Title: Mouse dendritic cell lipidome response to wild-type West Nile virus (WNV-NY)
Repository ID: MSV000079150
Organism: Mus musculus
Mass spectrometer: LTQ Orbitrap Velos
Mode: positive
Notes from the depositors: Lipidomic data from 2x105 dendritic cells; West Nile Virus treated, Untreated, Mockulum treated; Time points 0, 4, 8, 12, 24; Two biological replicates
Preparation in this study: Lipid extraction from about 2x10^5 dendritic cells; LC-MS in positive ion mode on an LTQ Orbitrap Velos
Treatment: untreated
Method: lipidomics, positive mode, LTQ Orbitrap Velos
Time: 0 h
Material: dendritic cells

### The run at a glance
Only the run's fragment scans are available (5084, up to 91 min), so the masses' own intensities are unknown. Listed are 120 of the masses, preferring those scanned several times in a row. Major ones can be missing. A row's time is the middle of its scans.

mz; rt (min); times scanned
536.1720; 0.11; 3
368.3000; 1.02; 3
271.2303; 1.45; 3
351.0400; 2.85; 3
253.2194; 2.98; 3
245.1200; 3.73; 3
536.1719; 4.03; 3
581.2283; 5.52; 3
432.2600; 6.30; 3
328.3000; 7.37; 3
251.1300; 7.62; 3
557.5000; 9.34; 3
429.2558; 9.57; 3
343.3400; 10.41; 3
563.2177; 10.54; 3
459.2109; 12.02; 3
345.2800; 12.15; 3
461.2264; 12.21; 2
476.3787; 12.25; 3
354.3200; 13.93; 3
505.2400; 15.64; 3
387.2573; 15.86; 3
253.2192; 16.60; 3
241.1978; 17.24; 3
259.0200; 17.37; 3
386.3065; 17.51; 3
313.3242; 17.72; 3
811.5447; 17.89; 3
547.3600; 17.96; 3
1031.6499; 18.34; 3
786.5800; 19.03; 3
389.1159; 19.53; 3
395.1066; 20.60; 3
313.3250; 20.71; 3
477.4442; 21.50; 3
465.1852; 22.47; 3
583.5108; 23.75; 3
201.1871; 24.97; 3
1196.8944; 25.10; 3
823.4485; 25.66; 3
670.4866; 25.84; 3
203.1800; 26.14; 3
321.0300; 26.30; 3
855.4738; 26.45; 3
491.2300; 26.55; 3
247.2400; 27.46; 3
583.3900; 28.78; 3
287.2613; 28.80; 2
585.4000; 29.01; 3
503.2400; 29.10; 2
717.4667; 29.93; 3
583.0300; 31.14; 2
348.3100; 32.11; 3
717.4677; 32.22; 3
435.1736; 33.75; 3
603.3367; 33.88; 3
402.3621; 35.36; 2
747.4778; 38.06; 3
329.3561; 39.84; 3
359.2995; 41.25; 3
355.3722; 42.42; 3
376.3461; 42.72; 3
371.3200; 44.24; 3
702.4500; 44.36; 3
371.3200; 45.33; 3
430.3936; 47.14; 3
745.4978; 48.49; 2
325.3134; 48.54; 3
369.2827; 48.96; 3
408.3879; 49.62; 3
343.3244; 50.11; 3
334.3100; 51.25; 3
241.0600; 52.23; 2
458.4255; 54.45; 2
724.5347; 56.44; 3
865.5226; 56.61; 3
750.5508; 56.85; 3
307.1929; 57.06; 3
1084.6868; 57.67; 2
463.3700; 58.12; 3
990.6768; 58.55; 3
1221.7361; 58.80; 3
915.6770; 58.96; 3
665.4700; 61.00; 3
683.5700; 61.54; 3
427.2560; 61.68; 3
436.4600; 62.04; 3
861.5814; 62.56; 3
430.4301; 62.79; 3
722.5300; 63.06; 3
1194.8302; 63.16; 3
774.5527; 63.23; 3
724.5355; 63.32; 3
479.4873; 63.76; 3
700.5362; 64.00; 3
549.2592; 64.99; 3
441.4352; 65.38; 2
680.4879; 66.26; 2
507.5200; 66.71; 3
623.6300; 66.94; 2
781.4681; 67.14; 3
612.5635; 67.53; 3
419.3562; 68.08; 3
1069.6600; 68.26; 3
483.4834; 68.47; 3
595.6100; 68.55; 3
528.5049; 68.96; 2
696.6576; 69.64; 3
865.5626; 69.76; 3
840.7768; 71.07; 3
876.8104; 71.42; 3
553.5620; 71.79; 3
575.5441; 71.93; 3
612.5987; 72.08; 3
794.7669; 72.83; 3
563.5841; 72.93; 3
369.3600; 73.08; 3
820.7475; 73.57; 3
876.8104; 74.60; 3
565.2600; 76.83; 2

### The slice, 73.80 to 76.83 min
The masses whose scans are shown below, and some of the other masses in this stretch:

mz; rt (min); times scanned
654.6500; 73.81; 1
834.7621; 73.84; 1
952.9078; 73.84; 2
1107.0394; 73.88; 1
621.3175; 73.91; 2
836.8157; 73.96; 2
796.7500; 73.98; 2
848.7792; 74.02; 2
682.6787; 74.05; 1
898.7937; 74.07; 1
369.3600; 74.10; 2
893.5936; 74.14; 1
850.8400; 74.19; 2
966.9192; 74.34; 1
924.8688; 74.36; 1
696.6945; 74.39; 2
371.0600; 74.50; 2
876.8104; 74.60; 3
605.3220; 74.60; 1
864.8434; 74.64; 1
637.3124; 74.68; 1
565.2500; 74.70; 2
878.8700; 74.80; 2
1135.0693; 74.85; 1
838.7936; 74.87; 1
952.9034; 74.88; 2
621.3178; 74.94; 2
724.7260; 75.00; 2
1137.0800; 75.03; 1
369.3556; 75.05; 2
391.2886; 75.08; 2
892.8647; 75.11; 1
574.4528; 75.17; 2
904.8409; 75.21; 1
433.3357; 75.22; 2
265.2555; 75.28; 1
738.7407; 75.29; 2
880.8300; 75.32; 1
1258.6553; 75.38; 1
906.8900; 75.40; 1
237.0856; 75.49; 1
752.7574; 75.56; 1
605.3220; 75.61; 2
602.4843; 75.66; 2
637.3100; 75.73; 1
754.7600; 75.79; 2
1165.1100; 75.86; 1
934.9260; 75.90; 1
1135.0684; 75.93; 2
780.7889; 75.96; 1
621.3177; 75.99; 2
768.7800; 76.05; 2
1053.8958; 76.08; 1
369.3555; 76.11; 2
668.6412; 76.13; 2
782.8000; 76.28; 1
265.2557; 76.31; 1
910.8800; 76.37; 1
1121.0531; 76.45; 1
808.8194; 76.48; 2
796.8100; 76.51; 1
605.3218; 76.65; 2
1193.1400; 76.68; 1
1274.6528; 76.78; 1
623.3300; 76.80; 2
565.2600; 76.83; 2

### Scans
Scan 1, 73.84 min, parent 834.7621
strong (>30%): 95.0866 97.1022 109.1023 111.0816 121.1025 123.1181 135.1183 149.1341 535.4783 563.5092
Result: [M+NH4]+ of TG 49:2, C52H96O6 (rule-based lipid annotation). Sum composition; the individual chains are not resolved.
Annotated peaks: m/z 95.0866 C7H11+; m/z 97.1022 C7H13+; m/z 109.1023 C8H13+; m/z 111.0816 C7H11O+; m/z 121.1025 C9H13+; m/z 123.1181 C9H15+; m/z 135.1183 C10H15+; m/z 149.1341 C11H17+; m/z 535.4783 C34H63O4+; m/z 563.5092 C36H67O4+

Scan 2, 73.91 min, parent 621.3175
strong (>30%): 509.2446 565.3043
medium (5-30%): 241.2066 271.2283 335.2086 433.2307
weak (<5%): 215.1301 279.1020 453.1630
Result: Ion formula C33H51O7P2+; adduct and structure open. This scan alone may not settle the call.

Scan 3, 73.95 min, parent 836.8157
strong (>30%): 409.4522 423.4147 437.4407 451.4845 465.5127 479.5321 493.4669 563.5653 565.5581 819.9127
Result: Tentative composition C53H106NO5+.
Annotated peaks: m/z 437.4407 C29H57O2+; m/z 465.5127 C32H65O+; m/z 493.4669 C32H61O3+; m/z 565.5581 C37H73O3+

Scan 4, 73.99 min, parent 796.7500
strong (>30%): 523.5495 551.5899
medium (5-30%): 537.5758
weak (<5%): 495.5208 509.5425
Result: Tentative composition C49H98NO6+.
Annotated peaks: m/z 523.5495 C35H71O2+

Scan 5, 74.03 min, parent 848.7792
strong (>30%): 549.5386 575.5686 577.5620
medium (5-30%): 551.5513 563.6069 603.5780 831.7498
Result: Tentative composition C53H102NO6+. This scan alone may not settle the call.
Annotated peaks: m/z 551.5513 C36H71O3+; m/z 577.5620 C38H73O3+; m/z 603.5780 C40H75O3+; m/z 831.7498 C53H99O6+ loss of NH3

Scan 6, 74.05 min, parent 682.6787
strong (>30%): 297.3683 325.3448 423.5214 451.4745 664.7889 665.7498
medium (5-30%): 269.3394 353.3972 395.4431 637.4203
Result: Tentative composition C43H88NO4+. This scan alone may not settle the call.

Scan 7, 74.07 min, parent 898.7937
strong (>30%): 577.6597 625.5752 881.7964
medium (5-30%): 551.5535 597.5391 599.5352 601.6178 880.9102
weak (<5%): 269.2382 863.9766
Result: Tentative composition C57H104NO6+. Class: Glycerolipids.
Annotated peaks: m/z 599.5352 C36H71O6+

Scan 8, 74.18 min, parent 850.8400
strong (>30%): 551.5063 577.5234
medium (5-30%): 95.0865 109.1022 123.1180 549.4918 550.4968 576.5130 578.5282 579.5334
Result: Unknown.

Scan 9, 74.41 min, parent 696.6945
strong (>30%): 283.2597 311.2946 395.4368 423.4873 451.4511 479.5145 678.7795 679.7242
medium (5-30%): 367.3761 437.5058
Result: Tentative composition C44H90NO4+. This scan alone may not settle the call.
Annotated peaks: m/z 311.2946 C20H39O2+; m/z 451.4511 C30H59O2+

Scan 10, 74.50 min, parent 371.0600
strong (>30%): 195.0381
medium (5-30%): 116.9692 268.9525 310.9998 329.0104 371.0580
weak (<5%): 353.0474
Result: Likely metal adduct ion. This scan alone may not settle the call.

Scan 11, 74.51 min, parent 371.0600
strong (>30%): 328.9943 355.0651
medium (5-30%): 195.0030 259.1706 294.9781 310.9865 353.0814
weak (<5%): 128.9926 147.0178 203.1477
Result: Likely metal adduct ion. This scan alone may not settle the call.

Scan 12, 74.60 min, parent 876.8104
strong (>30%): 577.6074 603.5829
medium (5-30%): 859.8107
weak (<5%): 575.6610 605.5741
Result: Tentative composition C55H106NO6+.

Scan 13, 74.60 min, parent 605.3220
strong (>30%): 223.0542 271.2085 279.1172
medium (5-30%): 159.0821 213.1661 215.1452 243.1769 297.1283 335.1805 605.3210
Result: Likely Bis (2,4-di-tert-butylphenyl) pentaerythritol diphosphite, CC(C)(C)c1ccc(OP2OCC3(CO2)COP(Oc2ccc(C(C)(C)C)cc2C(C)(C)C)OC3)c(C(C)(C)C)c1 or a close isomer (C33H50O6P2, [M+H]+). Class: Benzene and substituted derivatives.
Chance of each structure for C33H50O6P2 [M+H]+: Bis (2,4-di-tert-butylphenyl) pentaerythritol diphosphite, CC(C)(C)c1ccc(OP2OCC3(CO2)COP(Oc2ccc(C(C)(C)C)cc2C(C)(C)C)OC3)c(C(C)(C)C)c1 38%; other 62%
Annotated peaks: m/z 159.0821 C11H11O+; m/z 213.1661 C16H21+; m/z 215.1452 C15H19O+; m/z 243.1769 C17H23O+; m/z 271.2085 C19H27O+; m/z 605.3210 C33H51O6P2+ precursor

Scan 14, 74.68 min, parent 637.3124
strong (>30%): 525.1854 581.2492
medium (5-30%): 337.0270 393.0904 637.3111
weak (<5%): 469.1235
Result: Precursor loses C4H8 to 581.2492. Candidate ion formulas, none certain: C29H49O15+, score 0.41.

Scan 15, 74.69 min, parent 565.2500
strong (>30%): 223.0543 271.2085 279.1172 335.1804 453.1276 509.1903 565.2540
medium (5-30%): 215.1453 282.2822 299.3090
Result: Tentative composition C29H43O7P2+.
Annotated peaks: m/z 215.1453 C15H19O+; m/z 271.2085 C19H27O+; m/z 453.1276 C21H27O7P2+; m/z 509.1903 C25H35O7P2+ loss of C4H8; m/z 565.2540 C29H43O7P2+ precursor

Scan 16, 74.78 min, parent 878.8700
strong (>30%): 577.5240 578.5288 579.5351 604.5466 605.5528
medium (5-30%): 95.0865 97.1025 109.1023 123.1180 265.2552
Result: Tentative composition C56H112NO5+. This scan alone may not settle the call.
Annotated peaks: m/z 95.0865 C7H11+; m/z 97.1025 C7H13+; m/z 109.1023 C8H13+; m/z 123.1180 C9H15+; m/z 265.2552 C18H33O+; m/z 579.5351 C37H71O4+

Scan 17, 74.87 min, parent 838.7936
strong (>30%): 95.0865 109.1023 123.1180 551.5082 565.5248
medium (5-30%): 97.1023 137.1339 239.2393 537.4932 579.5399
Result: Level 3: TG 49:0 | C52H100O6 | [M+NH4]+.
Annotated peaks: m/z 95.0865 C7H11+; m/z 97.1023 C7H13+; m/z 109.1023 C8H13+; m/z 123.1180 C9H15+; m/z 137.1339 C10H17+; m/z 239.2393 C16H31O+; m/z 537.4932 C34H65O4+; m/z 551.5082 C35H67O4+; m/z 565.5248 C36H69O4+; m/z 579.5399 C37H71O4+

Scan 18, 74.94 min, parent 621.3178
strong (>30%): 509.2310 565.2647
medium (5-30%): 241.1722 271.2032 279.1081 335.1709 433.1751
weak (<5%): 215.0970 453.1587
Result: Ion formula C33H51O7P2+; adduct and structure open. This scan alone may not settle the call.

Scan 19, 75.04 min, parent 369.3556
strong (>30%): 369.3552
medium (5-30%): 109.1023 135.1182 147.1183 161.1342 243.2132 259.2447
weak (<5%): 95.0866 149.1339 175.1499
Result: Tentatively Cholesterol, CC(C)CCCC(C)C1CCC2C3CC=C4CC(O)CCC4(C)C3CCC12C (C27H46O, [M+H-H2O]+).
Chance of each structure for C27H46O [M+H-H2O]+: Cholesterol, CC(C)CCCC(C)C1CCC2C3CC=C4CC(O)CCC4(C)C3CCC12C 50%; other 50%
Annotated peaks: m/z 95.0866 C7H11+; m/z 109.1023 C8H13+; m/z 135.1182 C10H15+; m/z 147.1183 C11H15+; m/z 149.1339 C11H17+; m/z 161.1342 C12H17+; m/z 175.1499 C13H19+; m/z 243.2132 C18H27+; m/z 259.2447 C19H31+; m/z 369.3552 C27H45+ precursor

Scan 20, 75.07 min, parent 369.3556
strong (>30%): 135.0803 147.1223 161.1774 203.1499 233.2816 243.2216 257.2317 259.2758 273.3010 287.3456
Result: Ion formula C27H45+; adduct and structure open. This scan alone may not settle the call. Much of the strong signal is not assigned to this ion.

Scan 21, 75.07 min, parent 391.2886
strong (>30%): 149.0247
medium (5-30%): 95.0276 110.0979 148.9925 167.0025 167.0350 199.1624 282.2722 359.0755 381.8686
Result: Tentatively Dioctyl Phthalate, CCCCCCCCOC(=O)c1ccccc1C(=O)OCCCCCCCC or a related isomer (C24H38O4, [M+H]+).
Annotated peaks: m/z 149.0247 C8H5O3+; m/z 167.0350 C8H7O4+

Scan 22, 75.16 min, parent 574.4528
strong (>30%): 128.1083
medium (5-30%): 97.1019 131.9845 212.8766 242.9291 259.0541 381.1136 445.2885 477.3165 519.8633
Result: Low-mass fragments fit 97.1019 C7H13+. Candidate ion formulas, none certain: C35H60NO5+, score 0.15.

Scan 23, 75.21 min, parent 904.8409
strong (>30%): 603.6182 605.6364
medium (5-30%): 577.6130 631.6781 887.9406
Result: Ion formula C57H110NO6+; adduct and structure open. This scan alone may not settle the call.

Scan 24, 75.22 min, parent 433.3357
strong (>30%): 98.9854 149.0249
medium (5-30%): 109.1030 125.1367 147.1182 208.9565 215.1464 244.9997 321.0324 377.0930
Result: Tentative composition C27H45O4+. This scan alone may not settle the call.

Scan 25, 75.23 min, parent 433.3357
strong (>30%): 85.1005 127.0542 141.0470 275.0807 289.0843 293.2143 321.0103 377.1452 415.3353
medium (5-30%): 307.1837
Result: Tentative composition C27H45O4+. This scan alone may not settle the call. Much of the strong signal is not assigned to this ion.

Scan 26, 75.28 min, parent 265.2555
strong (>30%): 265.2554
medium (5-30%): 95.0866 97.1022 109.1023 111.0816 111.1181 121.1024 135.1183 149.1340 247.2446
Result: Ion formula C18H33O+; adduct and structure open.
Annotated peaks: m/z 95.0866 C7H11+; m/z 97.1022 C7H13+; m/z 109.1023 C8H13+; m/z 111.0816 C7H11O+; m/z 111.1181 C8H15+; m/z 121.1024 C9H13+; m/z 135.1183 C10H15+; m/z 149.1340 C11H17+; m/z 247.2446 C18H31+ loss of H2O; m/z 265.2554 C18H33O+ precursor

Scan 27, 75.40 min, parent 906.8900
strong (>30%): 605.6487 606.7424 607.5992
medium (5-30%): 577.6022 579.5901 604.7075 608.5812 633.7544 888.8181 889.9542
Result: Tentative composition C58H116NO5+.
Annotated peaks: m/z 577.6022 C39H77O2+

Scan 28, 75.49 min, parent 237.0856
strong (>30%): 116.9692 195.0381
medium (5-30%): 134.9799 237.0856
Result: Likely calcium adduct ion: CaC8H21O3S+.

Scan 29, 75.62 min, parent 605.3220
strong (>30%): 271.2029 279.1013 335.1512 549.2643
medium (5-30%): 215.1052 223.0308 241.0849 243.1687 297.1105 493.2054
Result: Ion formula C33H51O6P2+; adduct and structure open. This scan alone may not settle the call.

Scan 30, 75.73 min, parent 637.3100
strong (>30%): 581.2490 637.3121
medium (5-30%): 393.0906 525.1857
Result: Precursor loses C4H8 to 581.2490. Candidate ion formulas, none certain: C29H49O15+, score 0.35.

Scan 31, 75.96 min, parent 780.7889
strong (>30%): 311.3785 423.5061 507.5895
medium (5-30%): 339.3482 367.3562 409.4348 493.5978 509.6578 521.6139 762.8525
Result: Tentative composition C50H102NO4+. This scan alone may not settle the call.

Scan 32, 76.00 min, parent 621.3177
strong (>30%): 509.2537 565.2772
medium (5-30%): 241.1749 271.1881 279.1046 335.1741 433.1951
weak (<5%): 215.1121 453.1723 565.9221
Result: Ion formula C33H51O7P2+; adduct and structure open. This scan alone may not settle the call.

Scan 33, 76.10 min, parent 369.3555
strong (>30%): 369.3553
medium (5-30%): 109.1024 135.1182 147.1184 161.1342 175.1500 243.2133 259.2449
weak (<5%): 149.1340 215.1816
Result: C27H45+; most likely C27H48O2 as [M+H-2H2O]+. No structure assigned.
Chance of each structure for C27H48O2 [M+H-2H2O]+: 5-beta-cholestan-3-beta,6-beta-diol, CC(C)CCCC(C)C1CCC2C3CC(O)C4CC(O)CCC4(C)C3CCC12C 13%; CC(C)CCCC(C)C1CCC2C3CCC4CC(O)CC(O)C4(C)C3CCC12C 6%; 5beta-cholestane-3alpha,7alpha-diol, CC(C)CCCC(C)C1CCC2C3C(O)CC4CC(O)CCC4(C)C3CCC12C 5%; 5alpha-Hydroxycholesterol, CC(C)CCCC(C)C1CCC2C3CCC4(O)CC(O)CCC4(C)C3CCC12C 5%; other 71%
Annotated peaks: m/z 109.1024 C8H13+; m/z 135.1182 C10H15+; m/z 147.1184 C11H15+; m/z 149.1340 C11H17+; m/z 161.1342 C12H17+; m/z 175.1500 C13H19+; m/z 215.1816 C16H23+; m/z 243.2133 C18H27+; m/z 259.2449 C19H31+; m/z 369.3553 C27H45+ precursor

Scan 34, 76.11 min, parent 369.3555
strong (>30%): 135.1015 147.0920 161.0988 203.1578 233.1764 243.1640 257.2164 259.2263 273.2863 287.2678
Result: Ion formula C27H45+; adduct and structure open. This scan alone may not settle the call. Much of the strong signal is not assigned to this ion.

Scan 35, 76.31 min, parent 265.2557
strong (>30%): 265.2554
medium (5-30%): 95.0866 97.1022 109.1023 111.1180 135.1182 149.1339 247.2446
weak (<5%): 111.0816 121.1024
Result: Ion formula C18H33O+; adduct and structure open.
Annotated peaks: m/z 95.0866 C7H11+; m/z 97.1022 C7H13+; m/z 109.1023 C8H13+; m/z 111.0816 C7H11O+; m/z 111.1180 C8H15+; m/z 121.1024 C9H13+; m/z 135.1182 C10H15+; m/z 149.1339 C11H17+; m/z 247.2446 C18H31+ loss of H2O; m/z 265.2554 C18H33O+ precursor

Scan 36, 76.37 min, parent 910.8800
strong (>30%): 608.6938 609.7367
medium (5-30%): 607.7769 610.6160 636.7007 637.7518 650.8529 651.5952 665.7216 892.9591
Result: Tentative composition C57H114NO6+. The selected precursor is its M+2 isotope peak.

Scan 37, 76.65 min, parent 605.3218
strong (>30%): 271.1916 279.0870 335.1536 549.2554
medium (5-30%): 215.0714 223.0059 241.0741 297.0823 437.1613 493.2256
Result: Ion formula C33H51O6P2+; adduct and structure open. This scan alone may not settle the call.

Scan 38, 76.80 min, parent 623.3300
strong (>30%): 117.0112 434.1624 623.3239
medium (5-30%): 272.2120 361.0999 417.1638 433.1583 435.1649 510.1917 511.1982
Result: Unknown.

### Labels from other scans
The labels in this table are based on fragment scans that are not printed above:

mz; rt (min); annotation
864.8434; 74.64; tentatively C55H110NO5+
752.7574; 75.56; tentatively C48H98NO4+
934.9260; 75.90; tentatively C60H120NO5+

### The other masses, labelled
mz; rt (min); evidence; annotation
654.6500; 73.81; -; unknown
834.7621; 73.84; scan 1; TG 49:2, C52H96O6 [M+NH4]+
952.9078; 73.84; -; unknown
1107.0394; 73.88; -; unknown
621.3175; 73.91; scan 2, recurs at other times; probably C33H51O7P2+ (perhaps background, or a peak's tail)
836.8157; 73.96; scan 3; tentatively C53H106NO5+
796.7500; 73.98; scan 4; tentatively C49H98NO6+
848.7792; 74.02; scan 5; tentatively C53H102NO6+
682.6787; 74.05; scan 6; tentatively C43H88NO4+
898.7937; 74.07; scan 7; tentatively C57H104NO6+
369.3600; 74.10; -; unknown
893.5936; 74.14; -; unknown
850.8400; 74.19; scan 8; unknown
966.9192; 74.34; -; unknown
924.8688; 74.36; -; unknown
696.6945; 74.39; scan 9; tentatively C44H90NO4+
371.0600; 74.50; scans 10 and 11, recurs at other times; probably a metal adduct ion (perhaps background, or a peak's tail)
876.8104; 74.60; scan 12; tentatively C55H106NO6+
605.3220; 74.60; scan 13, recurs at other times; likely Bis (2,4-di-tert-butylphenyl) pentaerythritol diphosphite or an isomer, C33H50O6P2 [M+H]+, usually a lab contaminant (perhaps background, or a peak's tail)
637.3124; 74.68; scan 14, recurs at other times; unknown (perhaps background, or a peak's tail)
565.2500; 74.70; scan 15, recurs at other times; tentatively C29H43O7P2+ (perhaps background, or a peak's tail)
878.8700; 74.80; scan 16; tentatively C56H112NO5+
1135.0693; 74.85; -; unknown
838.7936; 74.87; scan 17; TG 49:0, C52H100O6 [M+NH4]+
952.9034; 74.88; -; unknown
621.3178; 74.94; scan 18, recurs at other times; probably C33H51O7P2+ (perhaps background, or a peak's tail)
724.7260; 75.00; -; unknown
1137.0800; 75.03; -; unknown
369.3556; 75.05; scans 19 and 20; tentatively Cholesterol, C27H46O [M+H-H2O]+
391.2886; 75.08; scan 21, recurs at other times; tentatively Dioctyl Phthalate or an isomer, C24H38O4 [M+H]+, usually a lab contaminant (perhaps background, or a peak's tail)
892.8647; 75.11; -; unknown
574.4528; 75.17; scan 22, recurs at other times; unknown (perhaps background, or a peak's tail)
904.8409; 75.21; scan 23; probably C57H110NO6+
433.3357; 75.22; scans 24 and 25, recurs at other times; tentatively C27H45O4+ (perhaps background, or a peak's tail)
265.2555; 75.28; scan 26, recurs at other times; C18H33O+ (perhaps background, or a peak's tail)
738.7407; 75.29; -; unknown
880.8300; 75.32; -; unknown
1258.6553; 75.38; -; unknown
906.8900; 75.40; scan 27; tentatively C58H116NO5+
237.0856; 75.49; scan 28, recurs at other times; probably a calcium adduct ion (perhaps background, or a peak's tail)
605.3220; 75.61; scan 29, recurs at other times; probably C33H51O6P2+ (perhaps background, or a peak's tail)
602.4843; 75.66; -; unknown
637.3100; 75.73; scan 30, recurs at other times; unknown (perhaps background, or a peak's tail)
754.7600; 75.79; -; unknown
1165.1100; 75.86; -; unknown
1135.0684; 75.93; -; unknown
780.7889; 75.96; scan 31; tentatively C50H102NO4+
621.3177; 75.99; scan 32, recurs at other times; probably C33H51O7P2+ (perhaps background, or a peak's tail)
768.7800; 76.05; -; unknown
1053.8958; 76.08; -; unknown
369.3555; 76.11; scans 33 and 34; probably C27H48O2 [M+H-2H2O]+
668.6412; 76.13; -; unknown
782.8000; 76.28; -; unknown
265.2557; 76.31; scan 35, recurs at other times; C18H33O+ (perhaps background, or a peak's tail)
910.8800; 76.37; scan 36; perhaps an isotope peak of C57H114NO6+
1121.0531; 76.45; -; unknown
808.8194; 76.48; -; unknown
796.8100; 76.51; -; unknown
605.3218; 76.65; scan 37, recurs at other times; probably C33H51O6P2+ (perhaps background, or a peak's tail)
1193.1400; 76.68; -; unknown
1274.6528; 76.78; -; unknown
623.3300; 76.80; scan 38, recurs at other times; unknown (perhaps background, or a peak's tail)
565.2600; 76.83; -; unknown